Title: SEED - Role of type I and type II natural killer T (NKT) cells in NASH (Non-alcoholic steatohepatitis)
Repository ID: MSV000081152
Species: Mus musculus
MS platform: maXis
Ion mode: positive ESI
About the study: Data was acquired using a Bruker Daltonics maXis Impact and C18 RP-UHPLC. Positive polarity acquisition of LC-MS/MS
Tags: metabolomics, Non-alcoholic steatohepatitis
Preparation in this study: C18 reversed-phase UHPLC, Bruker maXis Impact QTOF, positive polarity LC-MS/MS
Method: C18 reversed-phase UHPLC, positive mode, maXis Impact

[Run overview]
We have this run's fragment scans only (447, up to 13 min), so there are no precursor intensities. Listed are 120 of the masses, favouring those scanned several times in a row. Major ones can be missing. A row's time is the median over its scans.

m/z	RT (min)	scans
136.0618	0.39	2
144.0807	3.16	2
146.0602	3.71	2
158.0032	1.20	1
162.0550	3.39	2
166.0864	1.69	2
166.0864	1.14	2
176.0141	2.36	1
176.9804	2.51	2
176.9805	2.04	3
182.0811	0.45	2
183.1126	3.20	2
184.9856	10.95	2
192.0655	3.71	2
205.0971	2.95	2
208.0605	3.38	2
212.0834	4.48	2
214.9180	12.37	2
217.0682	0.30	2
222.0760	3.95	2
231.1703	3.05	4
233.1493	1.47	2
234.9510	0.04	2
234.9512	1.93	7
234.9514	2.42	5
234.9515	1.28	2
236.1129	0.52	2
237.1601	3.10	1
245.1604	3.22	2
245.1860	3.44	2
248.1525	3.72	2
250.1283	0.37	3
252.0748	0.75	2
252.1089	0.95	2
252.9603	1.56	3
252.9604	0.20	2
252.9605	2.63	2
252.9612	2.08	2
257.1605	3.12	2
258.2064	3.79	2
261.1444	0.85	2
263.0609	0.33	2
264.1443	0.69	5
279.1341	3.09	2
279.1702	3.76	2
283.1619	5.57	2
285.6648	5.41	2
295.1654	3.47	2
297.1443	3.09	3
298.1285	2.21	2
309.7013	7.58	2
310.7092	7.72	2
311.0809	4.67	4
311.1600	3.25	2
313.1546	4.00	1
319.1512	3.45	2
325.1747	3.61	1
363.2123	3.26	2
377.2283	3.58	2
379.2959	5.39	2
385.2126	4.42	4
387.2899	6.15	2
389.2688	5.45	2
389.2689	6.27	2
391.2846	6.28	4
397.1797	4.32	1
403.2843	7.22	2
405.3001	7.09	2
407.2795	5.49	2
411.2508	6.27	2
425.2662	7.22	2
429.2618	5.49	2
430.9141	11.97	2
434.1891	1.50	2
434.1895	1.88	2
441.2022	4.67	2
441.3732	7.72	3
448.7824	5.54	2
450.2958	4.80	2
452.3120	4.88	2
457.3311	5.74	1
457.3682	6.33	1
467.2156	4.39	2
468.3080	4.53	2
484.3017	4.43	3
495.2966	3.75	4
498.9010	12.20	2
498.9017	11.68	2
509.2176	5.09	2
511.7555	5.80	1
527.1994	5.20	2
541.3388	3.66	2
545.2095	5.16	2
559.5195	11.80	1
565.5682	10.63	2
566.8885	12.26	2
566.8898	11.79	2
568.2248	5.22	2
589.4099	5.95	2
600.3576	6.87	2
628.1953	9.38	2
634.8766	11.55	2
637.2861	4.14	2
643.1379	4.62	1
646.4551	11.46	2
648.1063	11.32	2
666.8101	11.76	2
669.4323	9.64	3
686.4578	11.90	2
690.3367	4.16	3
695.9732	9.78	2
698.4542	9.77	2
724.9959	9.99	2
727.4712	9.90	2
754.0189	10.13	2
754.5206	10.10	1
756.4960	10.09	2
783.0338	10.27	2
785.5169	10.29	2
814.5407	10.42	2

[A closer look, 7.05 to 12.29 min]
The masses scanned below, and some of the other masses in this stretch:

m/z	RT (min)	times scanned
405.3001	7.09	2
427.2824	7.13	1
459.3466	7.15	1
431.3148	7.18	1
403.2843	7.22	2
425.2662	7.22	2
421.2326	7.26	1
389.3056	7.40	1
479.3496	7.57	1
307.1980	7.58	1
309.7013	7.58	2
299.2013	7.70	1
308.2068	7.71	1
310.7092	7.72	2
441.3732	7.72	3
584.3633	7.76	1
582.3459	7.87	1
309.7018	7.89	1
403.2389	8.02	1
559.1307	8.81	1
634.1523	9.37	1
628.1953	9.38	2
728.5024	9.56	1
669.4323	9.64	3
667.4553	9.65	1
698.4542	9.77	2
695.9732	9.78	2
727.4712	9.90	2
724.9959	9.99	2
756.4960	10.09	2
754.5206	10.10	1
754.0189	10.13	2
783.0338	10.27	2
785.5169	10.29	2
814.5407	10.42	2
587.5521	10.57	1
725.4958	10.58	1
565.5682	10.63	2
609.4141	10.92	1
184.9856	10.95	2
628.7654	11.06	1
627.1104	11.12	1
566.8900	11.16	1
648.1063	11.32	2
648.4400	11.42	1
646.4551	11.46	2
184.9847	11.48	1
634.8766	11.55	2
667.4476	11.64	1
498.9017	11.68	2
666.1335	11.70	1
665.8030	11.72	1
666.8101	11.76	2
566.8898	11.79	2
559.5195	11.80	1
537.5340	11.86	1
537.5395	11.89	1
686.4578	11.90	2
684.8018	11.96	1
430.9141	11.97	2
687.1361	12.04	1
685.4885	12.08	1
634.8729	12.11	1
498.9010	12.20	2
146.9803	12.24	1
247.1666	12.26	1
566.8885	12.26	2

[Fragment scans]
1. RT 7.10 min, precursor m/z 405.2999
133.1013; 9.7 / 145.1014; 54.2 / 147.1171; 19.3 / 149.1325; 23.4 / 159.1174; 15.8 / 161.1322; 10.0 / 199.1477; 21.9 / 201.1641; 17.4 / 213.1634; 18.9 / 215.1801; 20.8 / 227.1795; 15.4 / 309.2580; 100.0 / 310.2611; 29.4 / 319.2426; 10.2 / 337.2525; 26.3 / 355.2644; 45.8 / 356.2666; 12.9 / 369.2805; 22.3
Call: C25H40O4, seen as [M+H]+. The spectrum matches methyl (3alpha)-3-hydroxy-12-oxocholan-24-oate, C12(C)C(=O)CC3C(CCC4CC(O)CCC43C)C1CCC2C(C)CCC(=O)OC (MSI level 2). Compound class: Steroids and steroid derivatives.
Peaks: 133.1013 = C10H13+; 145.1014 = C11H13+; 147.1171 = C11H15+; 149.1325 = C11H17+; 159.1174 = C12H15+; 161.1322 = C12H17+; 199.1477 = C15H19+; 201.1641 = C15H21+; 213.1634 = C16H21+; 215.1801 = C16H23+; 227.1795 = C17H23+; 309.2580 = C23H33+; 319.2426 = C24H31+; 337.2525 = C24H33O+; 355.2644 = C24H35O2+; 369.2805 = C25H37O2+ (loss of 2 H2O)

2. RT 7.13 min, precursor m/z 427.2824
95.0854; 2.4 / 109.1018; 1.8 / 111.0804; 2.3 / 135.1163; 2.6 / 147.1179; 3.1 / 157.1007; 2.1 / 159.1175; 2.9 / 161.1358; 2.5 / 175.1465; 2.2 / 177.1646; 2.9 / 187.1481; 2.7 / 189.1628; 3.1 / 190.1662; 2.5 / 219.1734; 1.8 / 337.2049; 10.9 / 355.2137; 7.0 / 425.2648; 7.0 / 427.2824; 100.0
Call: Appears at about the same time as scan 1, and the two masses fit one molecule, C25H40O4, as [M+H]+ there and [M+Na]+ here. The ion is then C25H40NaO4+.

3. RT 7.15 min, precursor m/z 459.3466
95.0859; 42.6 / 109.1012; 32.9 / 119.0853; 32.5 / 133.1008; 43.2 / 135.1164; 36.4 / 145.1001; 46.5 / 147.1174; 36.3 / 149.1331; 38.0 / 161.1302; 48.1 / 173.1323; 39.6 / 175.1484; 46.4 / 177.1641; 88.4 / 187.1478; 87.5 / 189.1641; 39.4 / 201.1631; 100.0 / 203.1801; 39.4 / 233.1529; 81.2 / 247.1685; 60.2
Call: Likely formula C29H46O4 ([M+H]+, ion C29H47O4+). (p = 0.98).
Peaks: 95.0859 = C7H11+; 109.1012 = C8H13+; 119.0853 = C9H11+; 133.1008 = C10H13+; 135.1164 = C10H15+; 147.1174 = C11H15+; 149.1331 = C11H17+; 173.1323 = C13H17+; 175.1484 = C13H19+; 177.1641 = C13H21+; 187.1478 = C14H19+; 189.1641 = C14H21+; 201.1631 = C15H21+; 203.1801 = C15H23+; 233.1529 = C15H21O2+

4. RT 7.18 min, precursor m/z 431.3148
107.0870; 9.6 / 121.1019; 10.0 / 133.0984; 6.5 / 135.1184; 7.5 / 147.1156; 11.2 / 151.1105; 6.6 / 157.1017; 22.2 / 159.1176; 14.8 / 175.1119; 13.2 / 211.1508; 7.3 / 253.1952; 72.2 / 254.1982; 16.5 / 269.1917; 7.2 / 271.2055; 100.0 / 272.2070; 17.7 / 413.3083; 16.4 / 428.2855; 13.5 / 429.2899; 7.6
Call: Likely formula C27H42O4 ([M+H]+, ion C27H43O4+). (p = 0.79). Likely class: Steroids and steroid derivatives. A better scan would help confirm this.
Peaks: 121.1019 = C9H13+; 157.1017 = C12H13+; 159.1176 = C12H15+; 175.1119 = C12H15O+; 253.1952 = C19H25+; 271.2055 = C19H27O+
Chance of each structure for C27H42O4 [M+H]+: Isonarthogenin, CC1C2C(CC3C4CC=C5CC(O)CCC5(C)C4CCC32C)OC12CCC(CO)CO2 5%; CC1C2C(CC3C4CCC5CC(O)CCC5(C)C4C=CC32C)OC12CCC(C)(O)CO2 5%; CC(C=O)CCC1(O)OC2CC3C4CC=C5CC(O)CCC5(C)C4CCC3(C)C2C1C 3%; Nuatigenin, CC1C2C(CC3C4CC=C5CC(O)CCC5(C)C4CCC32C)OC12CCC(C)(CO)O2 3%; CC(CCC1OC2CC3C4CC=C5CC(O)CCC5(C)C4CCC3(C)C2C1C)C(=O)O 3%; not listed 81%

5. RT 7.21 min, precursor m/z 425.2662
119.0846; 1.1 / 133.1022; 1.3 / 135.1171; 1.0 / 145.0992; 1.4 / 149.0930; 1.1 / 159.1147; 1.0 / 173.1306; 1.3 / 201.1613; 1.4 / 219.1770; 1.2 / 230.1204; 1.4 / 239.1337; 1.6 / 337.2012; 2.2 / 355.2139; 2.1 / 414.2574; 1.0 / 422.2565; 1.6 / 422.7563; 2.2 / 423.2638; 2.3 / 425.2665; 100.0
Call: Best ion formula, uncertain: C25H38NaO4+. A better scan would help confirm this.

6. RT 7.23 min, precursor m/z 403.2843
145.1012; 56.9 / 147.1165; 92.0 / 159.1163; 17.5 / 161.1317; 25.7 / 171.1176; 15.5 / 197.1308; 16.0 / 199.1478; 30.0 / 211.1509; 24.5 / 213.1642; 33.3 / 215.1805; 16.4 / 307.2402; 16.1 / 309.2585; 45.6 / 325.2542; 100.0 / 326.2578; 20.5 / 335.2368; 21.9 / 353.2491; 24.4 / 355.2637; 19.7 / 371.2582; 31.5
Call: Ion formula C25H39O4+; adduct and structure open. (p = 0.97). Likely class: Steroids and steroid derivatives.
Peaks: 145.1012 = C11H13+; 147.1165 = C11H15+; 159.1163 = C12H15+; 161.1317 = C12H17+; 171.1176 = C13H15+; 199.1478 = C15H19+; 213.1642 = C16H21+; 215.1805 = C16H23+; 309.2585 = C23H33+ (loss of C2H6O4); 325.2542 = C23H33O+ (loss of C2H6O3); 335.2368 = C24H31O+; 353.2491 = C24H33O2+; 355.2637 = C24H35O2+ (loss of CH4O2); 371.2582 = C24H35O3+ (loss of CH4O)

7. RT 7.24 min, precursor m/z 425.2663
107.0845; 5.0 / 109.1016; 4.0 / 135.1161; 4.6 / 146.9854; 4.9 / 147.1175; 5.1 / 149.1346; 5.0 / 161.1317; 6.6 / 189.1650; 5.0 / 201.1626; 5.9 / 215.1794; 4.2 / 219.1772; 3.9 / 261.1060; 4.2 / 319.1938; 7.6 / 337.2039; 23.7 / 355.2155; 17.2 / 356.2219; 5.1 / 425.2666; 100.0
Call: Best ion formula, uncertain: C25H38NaO4+. A better scan would help confirm this.

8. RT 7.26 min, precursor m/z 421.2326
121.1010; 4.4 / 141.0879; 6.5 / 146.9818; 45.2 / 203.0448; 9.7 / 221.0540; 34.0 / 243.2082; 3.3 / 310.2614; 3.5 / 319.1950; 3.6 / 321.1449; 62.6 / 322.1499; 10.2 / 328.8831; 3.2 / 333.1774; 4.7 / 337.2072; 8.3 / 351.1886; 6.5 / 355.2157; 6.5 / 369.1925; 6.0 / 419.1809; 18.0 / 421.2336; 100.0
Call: [M+Na]+ of C18H39O7P; a weak lead is Tri(butoxyethyl)phosphate, CCCCOCCOP(=O)(OCCOCCCC)OCCOCCCC or something close to it. (p = 0.66). Likely class: Organic phosphoric acids and derivatives. A better scan would help confirm this.
Peaks: 121.1010 = C9H13+; 141.0879 = C6H14NaO2+; 146.9818 = C2H5NaO4P+; 203.0448 = C6H13NaO4P+; 321.1449 = C12H27NaO6P+; 421.2336 = precursor
Chance of each structure for C18H39O7P [M+Na]+: Tri(butoxyethyl)phosphate, CCCCOCCOP(=O)(OCCOCCCC)OCCOCCCC 41%; tris[2-(2-methylpropoxy)ethyl] phosphate, CC(C)COCCOP(=O)(OCCOCC(C)C)OCCOCC(C)C 15%; tris[2-[(2-methylpropan-2-yl)oxy]ethyl] phosphate, CC(C)(C)OCCOP(=O)(OCCOC(C)(C)C)OCCOC(C)(C)C 5%; tris[1-(2-methylpropoxy)ethyl] phosphate, CC(C)COC(C)OP(=O)(OC(C)OCC(C)C)OC(C)OCC(C)C 3%; not listed 36%

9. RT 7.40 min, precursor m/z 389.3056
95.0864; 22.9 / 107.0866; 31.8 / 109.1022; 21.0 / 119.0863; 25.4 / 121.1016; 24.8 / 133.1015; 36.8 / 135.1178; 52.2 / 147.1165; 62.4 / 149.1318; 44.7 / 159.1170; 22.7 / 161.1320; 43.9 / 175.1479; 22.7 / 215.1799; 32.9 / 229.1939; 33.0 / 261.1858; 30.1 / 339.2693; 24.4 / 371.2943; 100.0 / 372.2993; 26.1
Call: Ion formula C25H41O3+; adduct and structure open. (p = 1.00). Likely class: Steroids and steroid derivatives.
Peaks: 95.0864 = C7H11+; 107.0866 = C8H11+; 109.1022 = C8H13+; 119.0863 = C9H11+; 121.1016 = C9H13+; 133.1015 = C10H13+; 135.1178 = C10H15+; 147.1165 = C11H15+; 149.1318 = C11H17+; 159.1170 = C12H15+; 161.1320 = C12H17+; 175.1479 = C13H19+; 215.1799 = C16H23+; 261.1858 = C17H25O2+; 339.2693 = C24H35O+; 371.2943 = C25H39O2+ (loss of H2O)
Chance of each structure for C25H42O4 [M+H-H2O]+: Methyl Deoxycholate, COC(=O)CCC(C)C1CCC2C3CCC4CC(O)CCC4(C)C3CC(O)C12C 23%; COC1CCC2(C)C(CCC3C2CC(O)C2(C)C(C(C)CCC(=O)O)CCC32)C1 3%; not listed 74%

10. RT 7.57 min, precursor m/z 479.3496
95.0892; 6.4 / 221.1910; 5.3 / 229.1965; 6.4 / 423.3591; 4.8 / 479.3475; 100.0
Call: Best ion formula, uncertain: C30H48NaO3+. This ion alone may not settle the call.

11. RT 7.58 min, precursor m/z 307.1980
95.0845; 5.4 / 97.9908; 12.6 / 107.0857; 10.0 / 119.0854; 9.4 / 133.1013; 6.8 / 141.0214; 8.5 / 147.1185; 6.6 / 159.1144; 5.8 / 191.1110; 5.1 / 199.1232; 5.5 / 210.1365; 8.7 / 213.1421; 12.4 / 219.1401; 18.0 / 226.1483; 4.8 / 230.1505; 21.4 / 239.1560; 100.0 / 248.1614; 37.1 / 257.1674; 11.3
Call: By mass alone: 107.0857 C8H11+.

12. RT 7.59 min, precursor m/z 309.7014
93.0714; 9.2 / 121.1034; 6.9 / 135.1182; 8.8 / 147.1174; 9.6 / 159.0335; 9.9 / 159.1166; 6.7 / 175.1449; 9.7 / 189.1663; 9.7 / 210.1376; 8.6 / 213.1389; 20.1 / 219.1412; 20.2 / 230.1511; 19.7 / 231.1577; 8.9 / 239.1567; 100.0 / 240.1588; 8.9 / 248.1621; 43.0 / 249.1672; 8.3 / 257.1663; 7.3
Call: Unassigned.

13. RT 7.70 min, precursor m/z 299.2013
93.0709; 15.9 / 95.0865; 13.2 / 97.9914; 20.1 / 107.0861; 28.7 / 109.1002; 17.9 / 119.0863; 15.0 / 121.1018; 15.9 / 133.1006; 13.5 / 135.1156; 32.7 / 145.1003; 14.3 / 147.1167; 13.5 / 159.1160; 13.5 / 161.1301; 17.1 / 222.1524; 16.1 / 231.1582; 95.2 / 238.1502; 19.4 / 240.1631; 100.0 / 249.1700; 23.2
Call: By mass alone: 147.1167 C11H15+, 121.1018 C9H13+, 119.0863 C9H11+, 107.0861 C8H11+.

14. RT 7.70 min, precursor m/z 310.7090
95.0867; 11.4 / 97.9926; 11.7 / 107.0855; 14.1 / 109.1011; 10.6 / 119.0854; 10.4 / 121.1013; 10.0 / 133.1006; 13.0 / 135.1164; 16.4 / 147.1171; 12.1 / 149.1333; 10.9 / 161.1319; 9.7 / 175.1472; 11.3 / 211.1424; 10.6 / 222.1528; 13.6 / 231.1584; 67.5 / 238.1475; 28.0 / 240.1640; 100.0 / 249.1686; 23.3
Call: By mass alone: 109.1011 C8H13+, 107.0855 C8H11+.

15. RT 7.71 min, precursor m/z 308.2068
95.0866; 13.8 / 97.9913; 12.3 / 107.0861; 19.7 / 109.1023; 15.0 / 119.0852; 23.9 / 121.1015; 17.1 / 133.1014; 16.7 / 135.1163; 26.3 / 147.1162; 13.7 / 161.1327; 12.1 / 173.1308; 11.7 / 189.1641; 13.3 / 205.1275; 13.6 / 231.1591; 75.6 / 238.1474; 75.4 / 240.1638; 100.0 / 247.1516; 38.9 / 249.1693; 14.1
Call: By mass alone: 107.0861 C8H11+.

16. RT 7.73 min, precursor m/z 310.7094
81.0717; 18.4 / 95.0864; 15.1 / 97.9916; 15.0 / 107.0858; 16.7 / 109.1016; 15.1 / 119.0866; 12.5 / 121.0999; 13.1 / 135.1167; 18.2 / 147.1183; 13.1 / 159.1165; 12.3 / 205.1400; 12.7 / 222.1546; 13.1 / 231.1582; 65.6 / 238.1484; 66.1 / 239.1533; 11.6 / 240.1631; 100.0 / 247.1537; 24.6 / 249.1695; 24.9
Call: By mass alone: 109.1016 C8H13+, 107.0858 C8H11+.

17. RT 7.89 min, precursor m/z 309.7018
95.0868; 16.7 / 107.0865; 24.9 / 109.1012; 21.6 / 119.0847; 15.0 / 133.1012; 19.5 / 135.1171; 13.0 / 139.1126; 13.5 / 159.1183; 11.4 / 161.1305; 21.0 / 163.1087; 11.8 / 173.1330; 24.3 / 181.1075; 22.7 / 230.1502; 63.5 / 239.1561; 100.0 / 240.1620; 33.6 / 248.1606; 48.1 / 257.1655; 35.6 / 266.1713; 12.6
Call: By mass alone: 109.1012 C8H13+.

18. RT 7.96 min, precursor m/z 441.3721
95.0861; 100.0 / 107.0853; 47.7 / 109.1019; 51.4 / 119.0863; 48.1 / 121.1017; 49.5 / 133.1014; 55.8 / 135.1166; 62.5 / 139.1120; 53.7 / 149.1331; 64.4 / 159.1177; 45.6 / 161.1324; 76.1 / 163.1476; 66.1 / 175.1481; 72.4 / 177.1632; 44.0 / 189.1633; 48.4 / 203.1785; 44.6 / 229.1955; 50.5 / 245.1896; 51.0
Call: Ion formula C30H49O2+; adduct and structure open. (p = 1.00). Likely class: Prenol lipids.
Peaks: 95.0861 = C7H11+; 107.0853 = C8H11+; 109.1019 = C8H13+; 119.0863 = C9H11+; 121.1017 = C9H13+; 133.1014 = C10H13+; 135.1166 = C10H15+; 139.1120 = C9H15O+; 149.1331 = C11H17+; 159.1177 = C12H15+; 161.1324 = C12H17+; 163.1476 = C12H19+; 175.1481 = C13H19+; 177.1632 = C13H21+; 189.1633 = C14H21+; 229.1955 = C17H25+; 245.1896 = C17H25O+

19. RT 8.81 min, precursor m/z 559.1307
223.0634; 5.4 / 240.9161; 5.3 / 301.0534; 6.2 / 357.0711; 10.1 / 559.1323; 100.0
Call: Likely siloxane background ion. A better scan would help confirm this. (p = 0.93)

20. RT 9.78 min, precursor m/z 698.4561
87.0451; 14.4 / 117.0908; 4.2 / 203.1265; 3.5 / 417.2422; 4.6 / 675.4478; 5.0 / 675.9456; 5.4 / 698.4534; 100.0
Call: Likely siloxane background ion. A better scan would help confirm this. (p = 0.93)

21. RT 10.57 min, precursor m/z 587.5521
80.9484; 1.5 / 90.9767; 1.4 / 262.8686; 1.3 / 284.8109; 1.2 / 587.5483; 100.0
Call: Likely inorganic or metal-containing ion. (p = 0.65)

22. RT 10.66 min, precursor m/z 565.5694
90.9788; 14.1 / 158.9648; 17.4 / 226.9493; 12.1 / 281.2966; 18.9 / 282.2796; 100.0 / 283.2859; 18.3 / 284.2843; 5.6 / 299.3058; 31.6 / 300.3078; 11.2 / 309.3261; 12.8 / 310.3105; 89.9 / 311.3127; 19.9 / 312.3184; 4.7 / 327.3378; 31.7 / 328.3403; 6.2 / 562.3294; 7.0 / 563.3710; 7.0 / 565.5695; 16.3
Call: Best ion formula, uncertain: C36H73N2O2+. The call may need more than this one scan. (p = 0.64).
Peaks: 282.2796 = C18H36NO+; 299.3058 = C18H39N2O+; 309.3261 = C20H41N2+; 310.3105 = C20H40NO+; 327.3378 = C20H43N2O+; 565.5695 = precursor
Chance of each structure for C36H72N2O2 [M+H]+: N-[2-(hexadecanoylamino)ethyl]octadecanamide, CCCCCCCCCCCCCCCCCC(=O)NCCNC(=O)CCCCCCCCCCCCCCC 8%; CCCCCCCCCCCCCCCC(=O)NCCN(CC)C(=O)CCCCCCCCCCCCCCC (in silico) 4%; not listed 88%

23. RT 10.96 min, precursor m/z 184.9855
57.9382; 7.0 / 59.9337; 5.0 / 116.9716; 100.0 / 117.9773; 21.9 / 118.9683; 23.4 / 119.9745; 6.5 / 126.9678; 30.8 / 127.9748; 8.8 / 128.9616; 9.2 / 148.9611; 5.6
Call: Likely inorganic or metal-containing ion. (p = 0.80)

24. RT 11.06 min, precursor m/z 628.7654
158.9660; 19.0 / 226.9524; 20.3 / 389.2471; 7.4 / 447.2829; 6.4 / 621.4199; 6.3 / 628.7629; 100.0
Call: Likely inorganic or metal-containing ion. A better scan would help confirm this. (p = 0.76)

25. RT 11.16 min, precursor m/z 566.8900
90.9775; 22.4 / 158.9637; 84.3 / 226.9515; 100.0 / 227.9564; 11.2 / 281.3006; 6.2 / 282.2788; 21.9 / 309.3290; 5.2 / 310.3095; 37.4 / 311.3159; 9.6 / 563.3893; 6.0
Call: Likely salt cluster ion. (p = 0.82)

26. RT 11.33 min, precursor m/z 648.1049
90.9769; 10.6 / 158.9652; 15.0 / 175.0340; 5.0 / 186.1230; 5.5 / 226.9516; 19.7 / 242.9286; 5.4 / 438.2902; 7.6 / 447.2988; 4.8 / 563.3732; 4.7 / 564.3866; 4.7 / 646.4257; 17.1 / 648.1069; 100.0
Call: Likely inorganic or metal-containing ion. (p = 0.80)

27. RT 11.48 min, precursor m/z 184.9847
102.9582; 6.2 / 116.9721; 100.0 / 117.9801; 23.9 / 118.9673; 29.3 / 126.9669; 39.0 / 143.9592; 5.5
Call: Likely inorganic or metal-containing ion. (p = 0.80)

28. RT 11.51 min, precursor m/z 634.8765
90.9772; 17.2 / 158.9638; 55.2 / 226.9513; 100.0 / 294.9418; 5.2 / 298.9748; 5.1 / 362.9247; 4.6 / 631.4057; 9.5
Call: Likely salt cluster ion. (p = 0.80)

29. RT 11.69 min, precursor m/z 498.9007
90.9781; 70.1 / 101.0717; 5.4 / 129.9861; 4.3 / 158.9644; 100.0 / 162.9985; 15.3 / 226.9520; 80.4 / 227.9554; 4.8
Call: Likely salt cluster ion. (p = 0.96)

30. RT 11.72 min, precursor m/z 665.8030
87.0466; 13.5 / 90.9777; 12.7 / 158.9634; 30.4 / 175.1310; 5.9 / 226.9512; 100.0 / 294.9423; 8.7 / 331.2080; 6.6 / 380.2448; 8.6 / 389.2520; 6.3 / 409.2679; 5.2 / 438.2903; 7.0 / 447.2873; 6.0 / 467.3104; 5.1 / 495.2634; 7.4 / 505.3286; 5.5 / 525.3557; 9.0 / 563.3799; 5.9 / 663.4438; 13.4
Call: Likely inorganic or metal-containing ion. A better scan would help confirm this. (p = 0.78)

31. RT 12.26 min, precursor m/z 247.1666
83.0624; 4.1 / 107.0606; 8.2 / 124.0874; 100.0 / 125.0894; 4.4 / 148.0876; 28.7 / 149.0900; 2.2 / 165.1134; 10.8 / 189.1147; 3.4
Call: Best ion formula, uncertain: C12H19N6+. (p = 0.74).
Peaks: 107.0606 = C6H7N2+; 124.0874 = C6H10N3+; 148.0876 = C8H10N3+ (loss of C4H9N3); 165.1134 = C8H13N4+ (loss of C4H6N2)

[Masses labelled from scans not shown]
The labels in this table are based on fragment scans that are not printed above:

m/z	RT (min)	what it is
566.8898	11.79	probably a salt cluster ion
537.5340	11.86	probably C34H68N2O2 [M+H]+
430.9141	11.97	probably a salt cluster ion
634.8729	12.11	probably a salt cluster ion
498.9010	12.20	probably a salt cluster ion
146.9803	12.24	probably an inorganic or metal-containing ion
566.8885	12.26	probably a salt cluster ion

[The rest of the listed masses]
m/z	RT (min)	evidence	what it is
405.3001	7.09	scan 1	putatively methyl (3alpha)-3-hydroxy-12-oxocholan-24-oate, C25H40O4 [M+H]+
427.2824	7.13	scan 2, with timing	probably [M+Na]+ of the molecule that gives 405.3001 (C25H40O4)
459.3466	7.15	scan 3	probably C29H46O4 [M+H]+
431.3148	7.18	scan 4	probably C27H42O4 [M+H]+
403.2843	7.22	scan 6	C25H39O4+
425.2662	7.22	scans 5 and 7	tentatively C25H38NaO4+
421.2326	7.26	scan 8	tentatively Tri(butoxyethyl)phosphate or an isomer, C18H39O7P [M+Na]+, usually a lab contaminant
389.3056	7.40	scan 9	C25H41O3+
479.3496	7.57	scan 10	tentatively C30H48NaO3+
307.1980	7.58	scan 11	unassigned
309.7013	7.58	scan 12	unassigned
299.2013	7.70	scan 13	unassigned
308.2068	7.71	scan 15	unassigned
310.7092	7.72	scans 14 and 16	unassigned
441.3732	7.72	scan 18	C30H49O2+
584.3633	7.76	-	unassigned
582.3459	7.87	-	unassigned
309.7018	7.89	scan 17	unassigned
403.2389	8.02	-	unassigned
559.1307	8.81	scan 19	probably a siloxane background ion
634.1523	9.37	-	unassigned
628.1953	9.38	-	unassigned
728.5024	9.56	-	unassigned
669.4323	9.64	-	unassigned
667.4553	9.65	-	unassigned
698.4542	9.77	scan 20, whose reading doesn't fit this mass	unassigned
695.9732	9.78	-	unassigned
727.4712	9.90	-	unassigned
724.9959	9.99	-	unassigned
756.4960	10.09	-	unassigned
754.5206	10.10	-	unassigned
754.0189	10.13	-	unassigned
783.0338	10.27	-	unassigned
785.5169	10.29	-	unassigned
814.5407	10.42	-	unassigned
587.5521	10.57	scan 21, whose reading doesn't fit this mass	unassigned
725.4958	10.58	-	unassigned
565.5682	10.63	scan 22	tentatively C36H73N2O2+
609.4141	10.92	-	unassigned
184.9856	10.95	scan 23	probably an inorganic or metal-containing ion
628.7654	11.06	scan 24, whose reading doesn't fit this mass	unassigned
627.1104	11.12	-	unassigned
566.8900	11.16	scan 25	probably a salt cluster ion
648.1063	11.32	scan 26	probably an inorganic or metal-containing ion
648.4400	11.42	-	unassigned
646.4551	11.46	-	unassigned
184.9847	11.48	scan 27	probably an inorganic or metal-containing ion
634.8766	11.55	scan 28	probably a salt cluster ion
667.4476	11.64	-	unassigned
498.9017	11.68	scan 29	probably a salt cluster ion
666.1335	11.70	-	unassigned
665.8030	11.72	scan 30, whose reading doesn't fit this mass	unassigned
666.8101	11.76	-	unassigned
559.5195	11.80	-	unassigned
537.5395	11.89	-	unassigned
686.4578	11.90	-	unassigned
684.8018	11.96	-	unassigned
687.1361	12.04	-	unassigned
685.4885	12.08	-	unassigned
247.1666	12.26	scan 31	tentatively C12H19N6+

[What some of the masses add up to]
- At 7.09 min, 2 masses probably come from one molecule, putatively methyl (3alpha)-3-hydroxy-12-oxocholan-24-oate (C25H40O4): 405.3001 [M+H]+ and 427.2824 [M+Na]+.